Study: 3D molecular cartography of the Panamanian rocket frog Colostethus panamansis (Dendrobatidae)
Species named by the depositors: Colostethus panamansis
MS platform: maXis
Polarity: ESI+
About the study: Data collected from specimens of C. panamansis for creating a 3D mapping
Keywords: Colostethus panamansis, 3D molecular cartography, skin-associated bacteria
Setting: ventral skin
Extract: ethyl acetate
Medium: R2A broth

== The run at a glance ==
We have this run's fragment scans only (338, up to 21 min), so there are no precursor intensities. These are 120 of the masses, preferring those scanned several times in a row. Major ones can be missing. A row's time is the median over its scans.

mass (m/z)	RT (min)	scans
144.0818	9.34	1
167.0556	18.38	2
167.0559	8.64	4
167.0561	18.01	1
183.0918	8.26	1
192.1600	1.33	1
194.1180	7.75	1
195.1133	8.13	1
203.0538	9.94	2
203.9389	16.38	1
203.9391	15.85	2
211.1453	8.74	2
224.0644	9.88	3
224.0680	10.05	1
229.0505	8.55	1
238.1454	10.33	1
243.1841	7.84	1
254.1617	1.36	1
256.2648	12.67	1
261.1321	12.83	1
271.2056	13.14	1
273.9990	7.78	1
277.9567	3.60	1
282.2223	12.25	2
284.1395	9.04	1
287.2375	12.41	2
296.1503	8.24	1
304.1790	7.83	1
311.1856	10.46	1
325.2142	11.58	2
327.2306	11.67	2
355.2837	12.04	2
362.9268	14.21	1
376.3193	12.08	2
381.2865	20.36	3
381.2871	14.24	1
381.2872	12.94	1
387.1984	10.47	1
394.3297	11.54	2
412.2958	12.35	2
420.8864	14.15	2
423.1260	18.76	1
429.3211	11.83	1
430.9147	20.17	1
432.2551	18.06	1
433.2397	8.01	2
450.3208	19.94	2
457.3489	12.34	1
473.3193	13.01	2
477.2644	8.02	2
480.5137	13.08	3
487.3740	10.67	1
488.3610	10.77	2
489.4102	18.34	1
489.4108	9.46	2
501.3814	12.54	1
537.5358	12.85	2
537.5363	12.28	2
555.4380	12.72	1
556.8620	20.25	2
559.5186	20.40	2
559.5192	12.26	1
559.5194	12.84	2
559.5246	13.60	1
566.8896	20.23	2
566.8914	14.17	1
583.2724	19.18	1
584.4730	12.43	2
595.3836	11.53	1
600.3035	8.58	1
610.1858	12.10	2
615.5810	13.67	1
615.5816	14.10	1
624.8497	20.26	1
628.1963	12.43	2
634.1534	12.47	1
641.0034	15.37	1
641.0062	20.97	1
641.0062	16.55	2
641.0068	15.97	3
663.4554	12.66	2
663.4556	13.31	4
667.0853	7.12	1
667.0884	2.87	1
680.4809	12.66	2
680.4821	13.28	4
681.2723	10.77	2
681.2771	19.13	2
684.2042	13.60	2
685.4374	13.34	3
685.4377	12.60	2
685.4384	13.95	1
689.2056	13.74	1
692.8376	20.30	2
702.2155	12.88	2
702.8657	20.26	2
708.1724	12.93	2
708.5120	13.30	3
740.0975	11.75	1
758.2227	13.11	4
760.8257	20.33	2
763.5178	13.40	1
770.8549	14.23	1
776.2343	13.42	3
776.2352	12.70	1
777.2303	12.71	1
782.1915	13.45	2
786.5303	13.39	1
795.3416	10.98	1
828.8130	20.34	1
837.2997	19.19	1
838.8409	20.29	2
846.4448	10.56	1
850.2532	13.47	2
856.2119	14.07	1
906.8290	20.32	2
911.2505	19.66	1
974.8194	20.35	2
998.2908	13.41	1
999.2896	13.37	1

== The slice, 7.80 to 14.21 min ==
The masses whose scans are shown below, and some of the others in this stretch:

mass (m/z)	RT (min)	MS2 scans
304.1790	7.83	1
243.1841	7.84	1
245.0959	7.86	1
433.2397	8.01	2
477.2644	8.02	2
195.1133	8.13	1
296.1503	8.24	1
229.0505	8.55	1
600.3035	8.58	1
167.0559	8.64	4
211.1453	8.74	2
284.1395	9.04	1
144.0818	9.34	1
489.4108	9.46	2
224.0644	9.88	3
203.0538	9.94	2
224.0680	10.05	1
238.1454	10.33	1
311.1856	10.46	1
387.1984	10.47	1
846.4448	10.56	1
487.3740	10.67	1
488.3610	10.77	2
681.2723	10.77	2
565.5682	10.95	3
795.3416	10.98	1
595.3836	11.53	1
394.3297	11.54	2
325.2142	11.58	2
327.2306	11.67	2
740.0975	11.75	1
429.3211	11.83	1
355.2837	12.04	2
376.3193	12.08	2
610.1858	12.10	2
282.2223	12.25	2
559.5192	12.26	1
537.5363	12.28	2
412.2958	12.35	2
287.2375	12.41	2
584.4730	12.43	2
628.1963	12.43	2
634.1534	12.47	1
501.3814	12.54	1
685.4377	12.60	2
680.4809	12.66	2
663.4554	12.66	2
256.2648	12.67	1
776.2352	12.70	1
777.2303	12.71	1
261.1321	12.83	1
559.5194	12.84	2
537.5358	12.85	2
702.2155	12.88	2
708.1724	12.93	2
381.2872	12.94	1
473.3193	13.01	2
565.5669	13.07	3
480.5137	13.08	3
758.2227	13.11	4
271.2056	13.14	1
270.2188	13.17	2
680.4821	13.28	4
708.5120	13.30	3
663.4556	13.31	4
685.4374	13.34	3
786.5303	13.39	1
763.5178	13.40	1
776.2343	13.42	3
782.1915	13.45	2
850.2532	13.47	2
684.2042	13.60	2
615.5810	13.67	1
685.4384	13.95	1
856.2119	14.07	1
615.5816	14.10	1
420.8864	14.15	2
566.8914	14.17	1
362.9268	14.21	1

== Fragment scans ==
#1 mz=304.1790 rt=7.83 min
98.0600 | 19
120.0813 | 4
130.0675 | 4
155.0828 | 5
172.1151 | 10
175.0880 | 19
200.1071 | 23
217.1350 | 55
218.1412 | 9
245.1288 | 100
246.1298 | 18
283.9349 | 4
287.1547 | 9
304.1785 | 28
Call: Likely N=C(N)NCCCC1NC(=O)C(Cc2ccccc2)NC1=O or a close isomer (C15H21N5O2, [M+H]+). (p = 0.77) Class: Carboxylic acids and derivatives.

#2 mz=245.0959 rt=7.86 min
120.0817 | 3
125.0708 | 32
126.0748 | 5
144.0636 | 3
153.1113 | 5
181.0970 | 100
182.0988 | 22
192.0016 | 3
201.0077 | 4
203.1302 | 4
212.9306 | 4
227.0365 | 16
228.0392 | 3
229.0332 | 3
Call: Ranked ion formulas (unconfirmed): C10H17N2O3S+, score 0.21.

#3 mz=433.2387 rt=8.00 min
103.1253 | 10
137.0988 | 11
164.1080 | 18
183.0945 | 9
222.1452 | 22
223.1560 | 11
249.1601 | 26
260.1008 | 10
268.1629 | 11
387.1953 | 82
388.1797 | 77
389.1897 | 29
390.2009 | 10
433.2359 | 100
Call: Losses from the precursor: C2H7N to 388.1797, C2H6O to 387.1953.

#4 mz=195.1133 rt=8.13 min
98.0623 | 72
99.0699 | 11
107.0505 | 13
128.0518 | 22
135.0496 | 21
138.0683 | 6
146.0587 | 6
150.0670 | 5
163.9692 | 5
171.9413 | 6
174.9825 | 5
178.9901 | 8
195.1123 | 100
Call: Composition C10H15N2O2+; not identified further. A better scan would help confirm this. Some main peaks are unassigned, so the spectrum may be mixed.

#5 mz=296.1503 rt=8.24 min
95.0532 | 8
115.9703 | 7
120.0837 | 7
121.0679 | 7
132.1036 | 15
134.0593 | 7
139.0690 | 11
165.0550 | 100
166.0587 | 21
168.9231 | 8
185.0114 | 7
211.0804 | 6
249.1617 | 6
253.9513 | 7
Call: Ion C15H22NO5+, likely [M+H]+ of C15H21NO5; structure open. (p = 0.90)

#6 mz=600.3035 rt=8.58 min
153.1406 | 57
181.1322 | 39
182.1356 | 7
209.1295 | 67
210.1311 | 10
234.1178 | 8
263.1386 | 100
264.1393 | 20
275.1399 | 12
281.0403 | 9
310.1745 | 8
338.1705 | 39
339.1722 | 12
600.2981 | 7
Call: Ion C30H42N5O8+, likely [M+H]+ of C30H41N5O8; structure open. A better scan would help confirm this. (p = 0.78)

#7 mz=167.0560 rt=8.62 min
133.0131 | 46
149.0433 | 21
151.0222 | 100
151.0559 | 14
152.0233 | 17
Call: Tentative composition C5H11O6+. A better scan would help confirm this. (p = 0.72)

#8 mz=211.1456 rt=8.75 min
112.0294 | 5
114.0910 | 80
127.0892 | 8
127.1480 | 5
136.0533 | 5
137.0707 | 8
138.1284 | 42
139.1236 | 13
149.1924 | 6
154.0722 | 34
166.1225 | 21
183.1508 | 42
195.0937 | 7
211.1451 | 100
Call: Losses from the precursor: CO to 183.1508, CH3NO to 166.1225. [M+H]+ of C11H18N2O2; a weak lead is Cyclo(proline-leucine), CC(C)CC1NC(=O)C2CCCN2C1=O or something close to it. (p = 0.56) Class: Carboxylic acids and derivatives.

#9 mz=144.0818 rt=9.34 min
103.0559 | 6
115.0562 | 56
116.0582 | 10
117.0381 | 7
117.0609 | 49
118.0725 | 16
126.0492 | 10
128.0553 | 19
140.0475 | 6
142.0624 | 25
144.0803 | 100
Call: Tentative composition C10H10N+. A better scan would help confirm this.

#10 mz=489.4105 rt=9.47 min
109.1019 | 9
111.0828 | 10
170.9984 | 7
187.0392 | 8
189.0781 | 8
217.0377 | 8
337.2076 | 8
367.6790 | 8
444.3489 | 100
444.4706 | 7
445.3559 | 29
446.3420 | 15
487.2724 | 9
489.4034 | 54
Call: Losses from the precursor: C2H7N to 444.3489. Fragments with one fitting formula: 109.1019 C8H13+.

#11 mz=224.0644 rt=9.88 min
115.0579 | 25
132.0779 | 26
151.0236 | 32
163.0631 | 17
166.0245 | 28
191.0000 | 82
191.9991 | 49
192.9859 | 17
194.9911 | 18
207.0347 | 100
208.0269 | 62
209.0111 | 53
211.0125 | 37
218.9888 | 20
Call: Reads as metal adduct ion. (p = 0.54)

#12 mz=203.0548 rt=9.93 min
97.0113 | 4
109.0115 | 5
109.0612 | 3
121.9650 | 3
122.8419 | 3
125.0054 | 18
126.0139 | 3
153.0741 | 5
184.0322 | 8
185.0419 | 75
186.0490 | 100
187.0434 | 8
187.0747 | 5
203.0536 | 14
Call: [M+H]+ of C12H10OS; best candidate, uncertain: Diphenylsulfoxide, [O-][S+](c1ccccc1)c1ccccc1. (p = 0.67). Class: Benzene and substituted derivatives.
Candidates for C12H10OS [M+H]+, with the chance of each: Diphenylsulfoxide, [O-][S+](c1ccccc1)c1ccccc1 67% | something else 33%

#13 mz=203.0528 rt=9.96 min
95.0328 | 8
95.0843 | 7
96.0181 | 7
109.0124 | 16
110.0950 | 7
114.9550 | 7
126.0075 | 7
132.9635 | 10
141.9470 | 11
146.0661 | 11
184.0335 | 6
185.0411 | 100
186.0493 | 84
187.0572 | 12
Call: Losses from the precursor: H2O to 185.0411. [M+H]+ of C12H10OS; a weak lead is Diphenylsulfoxide, [O-][S+](c1ccccc1)c1ccccc1 or something close to it. (p = 0.64). Class: Benzene and substituted derivatives.
Candidates for C12H10OS [M+H]+, with the chance of each: Diphenylsulfoxide, [O-][S+](c1ccccc1)c1ccccc1 37% | something else 63%

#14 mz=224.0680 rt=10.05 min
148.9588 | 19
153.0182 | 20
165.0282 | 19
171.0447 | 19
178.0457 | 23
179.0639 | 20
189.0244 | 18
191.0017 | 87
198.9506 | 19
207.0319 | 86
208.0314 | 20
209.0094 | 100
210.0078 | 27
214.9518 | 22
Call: No annotation.

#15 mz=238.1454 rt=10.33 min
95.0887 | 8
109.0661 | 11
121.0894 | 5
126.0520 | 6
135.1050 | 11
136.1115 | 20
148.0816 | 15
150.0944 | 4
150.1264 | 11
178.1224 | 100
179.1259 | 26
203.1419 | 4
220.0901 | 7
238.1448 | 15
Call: Losses from the precursor: C2H4O2 to 178.1224. Ion C13H20NO3+, likely [M+H]+ of C13H19NO3; structure open. (p = 0.80)

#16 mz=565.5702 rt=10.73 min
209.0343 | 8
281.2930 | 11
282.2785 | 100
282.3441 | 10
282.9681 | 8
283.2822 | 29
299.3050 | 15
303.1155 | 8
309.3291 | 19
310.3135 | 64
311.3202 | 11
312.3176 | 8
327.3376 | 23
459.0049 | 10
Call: [M+H]+ of C36H72N2O2; a weak lead is N-[2-(hexadecanoylamino)ethyl]octadecanamide, CCCCCCCCCCCCCCCCCC(=O)NCCNC(=O)CCCCCCCCCCCCCCC or something close to it. A better scan would help confirm this. (p = 0.67)

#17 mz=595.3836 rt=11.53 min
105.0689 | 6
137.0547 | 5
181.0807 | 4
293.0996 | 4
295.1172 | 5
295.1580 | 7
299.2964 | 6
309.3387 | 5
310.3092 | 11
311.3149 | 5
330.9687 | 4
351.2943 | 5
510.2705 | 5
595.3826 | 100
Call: Tentative composition C31H56NaO9+. This ion alone may not settle the call.

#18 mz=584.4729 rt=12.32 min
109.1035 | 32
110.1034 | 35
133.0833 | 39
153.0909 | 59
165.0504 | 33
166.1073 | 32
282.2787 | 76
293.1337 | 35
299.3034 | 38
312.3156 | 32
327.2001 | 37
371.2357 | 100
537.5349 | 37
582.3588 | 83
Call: Tentative composition C30H66NO9+. A better scan would help confirm this.

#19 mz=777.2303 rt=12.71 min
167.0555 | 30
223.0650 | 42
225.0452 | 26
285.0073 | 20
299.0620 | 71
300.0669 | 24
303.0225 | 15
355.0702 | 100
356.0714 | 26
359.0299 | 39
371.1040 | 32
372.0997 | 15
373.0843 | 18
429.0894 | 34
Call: Reads as siloxane background ion. (p = 0.95)

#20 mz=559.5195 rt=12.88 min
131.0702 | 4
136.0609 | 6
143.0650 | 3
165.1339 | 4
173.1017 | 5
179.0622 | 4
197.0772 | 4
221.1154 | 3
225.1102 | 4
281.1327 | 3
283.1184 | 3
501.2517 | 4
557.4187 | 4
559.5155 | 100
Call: Tentative composition C34H68N2NaO2+. This ion alone may not settle the call.

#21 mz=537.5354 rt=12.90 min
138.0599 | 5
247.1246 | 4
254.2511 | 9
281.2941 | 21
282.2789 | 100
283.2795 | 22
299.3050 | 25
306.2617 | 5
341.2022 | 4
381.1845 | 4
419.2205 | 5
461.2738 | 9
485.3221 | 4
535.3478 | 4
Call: Ion C34H69N2O2+, likely [M+H]+ of C34H68N2O2; structure open. (p = 0.81). Class: Fatty Acyls.
Candidates for C34H68N2O2 [M+H]+, with the chance of each: N-[2-(hexadecanoylamino)ethyl]hexadecanamide, CCCCCCCCCCCCCCCC(=O)NCCNC(=O)CCCCCCCCCCCCCCC 50% | something else 50%

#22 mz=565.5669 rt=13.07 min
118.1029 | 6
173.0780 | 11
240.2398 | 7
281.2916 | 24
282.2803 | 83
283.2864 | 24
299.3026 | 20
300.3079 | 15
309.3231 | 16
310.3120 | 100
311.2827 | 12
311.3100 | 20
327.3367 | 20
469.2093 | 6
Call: Tentative composition C36H73N2O2+. (p = 0.64).
Candidates for C36H72N2O2 [M+H]+, with the chance of each: N-[2-(hexadecanoylamino)ethyl]octadecanamide, CCCCCCCCCCCCCCCCCC(=O)NCCNC(=O)CCCCCCCCCCCCCCC 32% | N-[4-(hexadecanoylamino)butyl]hexadecanamide, CCCCCCCCCCCCCCCC(=O)NCCCCNC(=O)CCCCCCCCCCCCCCC 9% | something else 59%

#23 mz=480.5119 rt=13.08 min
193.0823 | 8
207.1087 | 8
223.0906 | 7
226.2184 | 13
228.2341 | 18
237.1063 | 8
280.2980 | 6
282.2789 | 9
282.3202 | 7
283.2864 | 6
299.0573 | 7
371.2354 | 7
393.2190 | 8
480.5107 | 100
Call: Ranked ion formulas (unconfirmed): C32H66NO+, score 0.15.

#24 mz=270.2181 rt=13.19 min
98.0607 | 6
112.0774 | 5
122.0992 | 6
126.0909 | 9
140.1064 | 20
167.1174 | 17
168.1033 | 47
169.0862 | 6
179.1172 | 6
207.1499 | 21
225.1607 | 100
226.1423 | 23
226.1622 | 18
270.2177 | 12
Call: Losses from the precursor: C2H7N to 225.1607. Tentative composition C14H28N3O2+. (p = 0.86)

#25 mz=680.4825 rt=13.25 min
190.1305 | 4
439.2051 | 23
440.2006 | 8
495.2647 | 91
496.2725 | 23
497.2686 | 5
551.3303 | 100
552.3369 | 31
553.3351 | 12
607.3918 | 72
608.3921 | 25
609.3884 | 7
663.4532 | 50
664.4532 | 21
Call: Losses from the precursor: NH3 to 663.4532. Tentative composition C42H67NO4P+. (p = 0.86) Class: Organic phosphoric acids and derivatives.

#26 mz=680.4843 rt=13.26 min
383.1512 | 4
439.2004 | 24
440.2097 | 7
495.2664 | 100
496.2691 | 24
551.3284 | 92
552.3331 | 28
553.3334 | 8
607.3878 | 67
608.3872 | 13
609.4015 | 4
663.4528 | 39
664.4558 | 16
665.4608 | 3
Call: Losses from the precursor: NH3 to 663.4528. Likely Tris(2,4-di-tert-butylphenyl)phosphate, CC(C)(C)c1ccc(OP(=O)(Oc2ccc(C(C)(C)C)cc2C(C)(C)C)Oc2ccc(C(C)(C)C)cc2C(C)(C)C)c(C(C)(C)C)c1 (C42H63O4P, [M+NH4]+). (p = 0.79). Class: Organic phosphoric acids and derivatives.
Candidates for C42H63O4P [M+NH4]+, with the chance of each: Tris(2,4-di-tert-butylphenyl)phosphate, CC(C)(C)c1ccc(OP(=O)(Oc2ccc(C(C)(C)C)cc2C(C)(C)C)Oc2ccc(C(C)(C)C)cc2C(C)(C)C)c(C(C)(C)C)c1 79% | something else 21%

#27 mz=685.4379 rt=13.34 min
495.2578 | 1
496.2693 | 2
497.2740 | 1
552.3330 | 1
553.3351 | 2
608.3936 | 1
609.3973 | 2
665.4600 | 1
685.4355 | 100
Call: Appears at about the same time as scan 26, and the two masses fit one molecule, C42H63O4P, as [M+NH4]+ there and [M+Na]+ here. That would make the ion C42H63NaO4P+.

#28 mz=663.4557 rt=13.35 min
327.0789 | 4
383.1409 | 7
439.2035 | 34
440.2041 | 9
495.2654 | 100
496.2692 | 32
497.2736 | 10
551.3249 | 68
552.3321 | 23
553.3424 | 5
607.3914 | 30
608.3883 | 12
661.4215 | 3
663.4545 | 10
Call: Appears at about the same time as scan 26, and together they fit one molecule, C42H63O4P, as [M+NH4]+ there and [M+H]+ here. Putatively Tris(2,4-di-tert-butylphenyl)phosphate (C42H63O4P, [M+H]+): CC(C)(C)c1ccc(OP(=O)(Oc2ccc(C(C)(C)C)cc2C(C)(C)C)Oc2ccc(C(C)(C)C)cc2C(C)(C)C)c(C(C)(C)C)c1. Belongs to Organic phosphoric acids and derivatives.

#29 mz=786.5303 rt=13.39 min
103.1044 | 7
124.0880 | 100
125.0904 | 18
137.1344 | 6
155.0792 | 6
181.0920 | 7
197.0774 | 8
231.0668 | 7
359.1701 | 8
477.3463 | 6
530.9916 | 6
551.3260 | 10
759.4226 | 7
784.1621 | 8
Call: Fragments with one fitting formula: 137.1344 C10H17+.

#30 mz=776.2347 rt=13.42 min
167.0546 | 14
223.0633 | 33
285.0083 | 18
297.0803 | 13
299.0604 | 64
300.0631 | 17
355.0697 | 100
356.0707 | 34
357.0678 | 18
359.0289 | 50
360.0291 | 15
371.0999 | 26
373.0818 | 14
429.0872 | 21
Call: Reads as siloxane background ion. (p = 0.95)

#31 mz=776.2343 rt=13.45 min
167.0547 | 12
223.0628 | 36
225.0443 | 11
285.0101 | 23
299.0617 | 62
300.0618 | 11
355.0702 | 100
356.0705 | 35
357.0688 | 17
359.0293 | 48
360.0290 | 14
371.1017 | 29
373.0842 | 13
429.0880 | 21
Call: Reads as siloxane background ion. (p = 0.95)

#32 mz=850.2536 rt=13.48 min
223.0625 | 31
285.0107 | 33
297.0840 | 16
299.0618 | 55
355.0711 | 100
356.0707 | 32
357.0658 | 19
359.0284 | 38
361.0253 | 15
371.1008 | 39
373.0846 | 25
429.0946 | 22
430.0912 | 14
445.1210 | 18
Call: Reads as siloxane background ion. (p = 0.95)

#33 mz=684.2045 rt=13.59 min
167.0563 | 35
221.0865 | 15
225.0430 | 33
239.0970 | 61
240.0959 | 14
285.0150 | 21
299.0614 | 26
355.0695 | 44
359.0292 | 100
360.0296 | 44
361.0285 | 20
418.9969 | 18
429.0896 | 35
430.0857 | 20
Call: Reads as siloxane background ion. (p = 0.95)

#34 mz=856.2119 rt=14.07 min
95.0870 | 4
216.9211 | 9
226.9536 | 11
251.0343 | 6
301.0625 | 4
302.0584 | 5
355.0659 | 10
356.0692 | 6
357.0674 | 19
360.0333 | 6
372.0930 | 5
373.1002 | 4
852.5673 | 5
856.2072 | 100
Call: Fragments with one fitting formula: 95.0870 C7H11+.

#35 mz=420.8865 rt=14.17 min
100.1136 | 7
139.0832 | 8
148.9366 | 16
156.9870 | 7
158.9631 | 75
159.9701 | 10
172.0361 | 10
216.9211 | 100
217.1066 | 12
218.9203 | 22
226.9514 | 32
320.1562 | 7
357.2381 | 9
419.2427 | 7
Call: Reads as inorganic or metal-containing ion. A better scan would help confirm this. (p = 0.78)

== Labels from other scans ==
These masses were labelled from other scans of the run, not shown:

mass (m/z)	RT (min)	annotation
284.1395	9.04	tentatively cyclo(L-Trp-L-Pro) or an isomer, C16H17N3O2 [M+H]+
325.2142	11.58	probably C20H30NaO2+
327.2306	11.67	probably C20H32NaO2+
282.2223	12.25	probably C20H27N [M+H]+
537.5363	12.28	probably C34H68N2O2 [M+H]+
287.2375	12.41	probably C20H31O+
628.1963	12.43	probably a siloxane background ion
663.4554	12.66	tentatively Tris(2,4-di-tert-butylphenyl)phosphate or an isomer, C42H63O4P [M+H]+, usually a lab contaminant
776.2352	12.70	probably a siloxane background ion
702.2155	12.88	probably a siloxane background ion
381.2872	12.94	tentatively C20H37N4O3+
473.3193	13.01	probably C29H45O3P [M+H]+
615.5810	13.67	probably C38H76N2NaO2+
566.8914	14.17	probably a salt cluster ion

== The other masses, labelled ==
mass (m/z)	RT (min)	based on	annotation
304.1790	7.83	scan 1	likely N=C(N)NCCCC1NC(=O)C(Cc2ccccc2)NC1=O or an isomer, C15H21N5O2 [M+H]+
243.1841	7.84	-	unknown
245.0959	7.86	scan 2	unknown
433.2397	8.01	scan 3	unknown
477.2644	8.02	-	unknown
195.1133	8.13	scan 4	probably C10H15N2O2+ (the spectrum may be mixed)
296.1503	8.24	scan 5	probably C15H21NO5 [M+H]+
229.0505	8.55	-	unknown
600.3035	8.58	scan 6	probably C30H41N5O8 [M+H]+
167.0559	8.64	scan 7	tentatively C5H11O6+
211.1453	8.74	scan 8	tentatively Cyclo(proline-leucine) or an isomer, C11H18N2O2 [M+H]+
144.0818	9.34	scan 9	tentatively C10H10N+
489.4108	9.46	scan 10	unknown
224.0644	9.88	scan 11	probably a metal adduct ion
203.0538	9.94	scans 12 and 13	tentatively Diphenylsulfoxide, C12H10OS [M+H]+, usually a lab contaminant
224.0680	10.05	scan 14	unknown
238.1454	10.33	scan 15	probably C13H19NO3 [M+H]+
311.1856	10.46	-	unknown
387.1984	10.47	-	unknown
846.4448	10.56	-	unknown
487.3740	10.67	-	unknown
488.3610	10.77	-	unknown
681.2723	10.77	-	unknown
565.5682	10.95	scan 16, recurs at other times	tentatively N-[2-(hexadecanoylamino)ethyl]octadecanamide or an isomer, C36H72N2O2 [M+H]+, usually a lab contaminant (perhaps background, or a peak's tail)
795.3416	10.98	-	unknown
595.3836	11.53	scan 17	tentatively C31H56NaO9+
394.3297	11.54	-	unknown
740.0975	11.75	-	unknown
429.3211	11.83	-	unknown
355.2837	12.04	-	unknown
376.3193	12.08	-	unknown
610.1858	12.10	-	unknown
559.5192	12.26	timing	probably [M+Na]+ of the molecule that gives 537.5363 (C34H68N2O2)
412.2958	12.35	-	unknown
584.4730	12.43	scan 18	tentatively C30H66NO9+
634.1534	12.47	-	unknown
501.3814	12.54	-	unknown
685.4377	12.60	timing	probably [M+Na]+ of the molecule that gives 663.4554 (tentatively Tris(2,4-di-tert-butylphenyl)phosphate or an isomer), usually a lab contaminant
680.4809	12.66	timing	probably [M+NH4]+ of the molecule that gives 663.4554 (tentatively Tris(2,4-di-tert-butylphenyl)phosphate or an isomer), usually a lab contaminant
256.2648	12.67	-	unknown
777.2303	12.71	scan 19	probably a siloxane background ion
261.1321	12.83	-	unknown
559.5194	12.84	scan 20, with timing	probably [M+Na]+ of the molecule that gives 537.5358 (C34H68N2O2)
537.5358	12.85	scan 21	probably C34H68N2O2 [M+H]+
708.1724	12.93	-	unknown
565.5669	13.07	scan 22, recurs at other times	tentatively C36H73N2O2+ (perhaps background, or a peak's tail)
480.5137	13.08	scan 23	unknown
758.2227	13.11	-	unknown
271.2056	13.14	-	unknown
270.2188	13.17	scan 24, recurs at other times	tentatively C14H28N3O2+ (perhaps background, or a peak's tail)
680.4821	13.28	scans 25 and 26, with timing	probably [M+NH4]+ of the molecule that gives 663.4556 (putatively Tris(2,4-di-tert-butylphenyl)phosphate), usually a lab contaminant
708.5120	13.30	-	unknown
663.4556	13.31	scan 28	putatively Tris(2,4-di-tert-butylphenyl)phosphate, C42H63O4P [M+H]+, usually a lab contaminant
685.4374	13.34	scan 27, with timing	probably [M+Na]+ of the molecule that gives 663.4556 (putatively Tris(2,4-di-tert-butylphenyl)phosphate), usually a lab contaminant
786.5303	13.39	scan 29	unknown
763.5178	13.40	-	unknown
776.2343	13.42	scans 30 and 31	probably a siloxane background ion
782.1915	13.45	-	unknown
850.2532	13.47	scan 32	probably a siloxane background ion
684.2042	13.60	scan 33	probably a siloxane background ion
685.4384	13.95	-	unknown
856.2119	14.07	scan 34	unknown
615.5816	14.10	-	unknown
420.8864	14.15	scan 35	probably an inorganic or metal-containing ion
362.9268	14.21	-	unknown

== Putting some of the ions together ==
- At 12.28 min, 2 masses probably come from one molecule, C34H68N2O2: 537.5363 [M+H]+ and 559.5192 [M+Na]+.
- At 12.66 min, 3 masses probably come from one molecule, tentatively Tris(2,4-di-tert-butylphenyl)phosphate or an isomer (C42H63O4P), usually a lab contaminant: 663.4554 [M+H]+, 685.4377 [M+Na]+ and 680.4809 [M+NH4]+.
- At 12.85 min, 2 masses probably come from one molecule, C34H68N2O2: 537.5358 [M+H]+ and 559.5194 [M+Na]+.
- At 13.31 min, 3 masses probably come from one molecule, putatively Tris(2,4-di-tert-butylphenyl)phosphate (C42H63O4P), usually a lab contaminant: 663.4556 [M+H]+, 685.4374 [M+Na]+ and 680.4821 [M+NH4]+.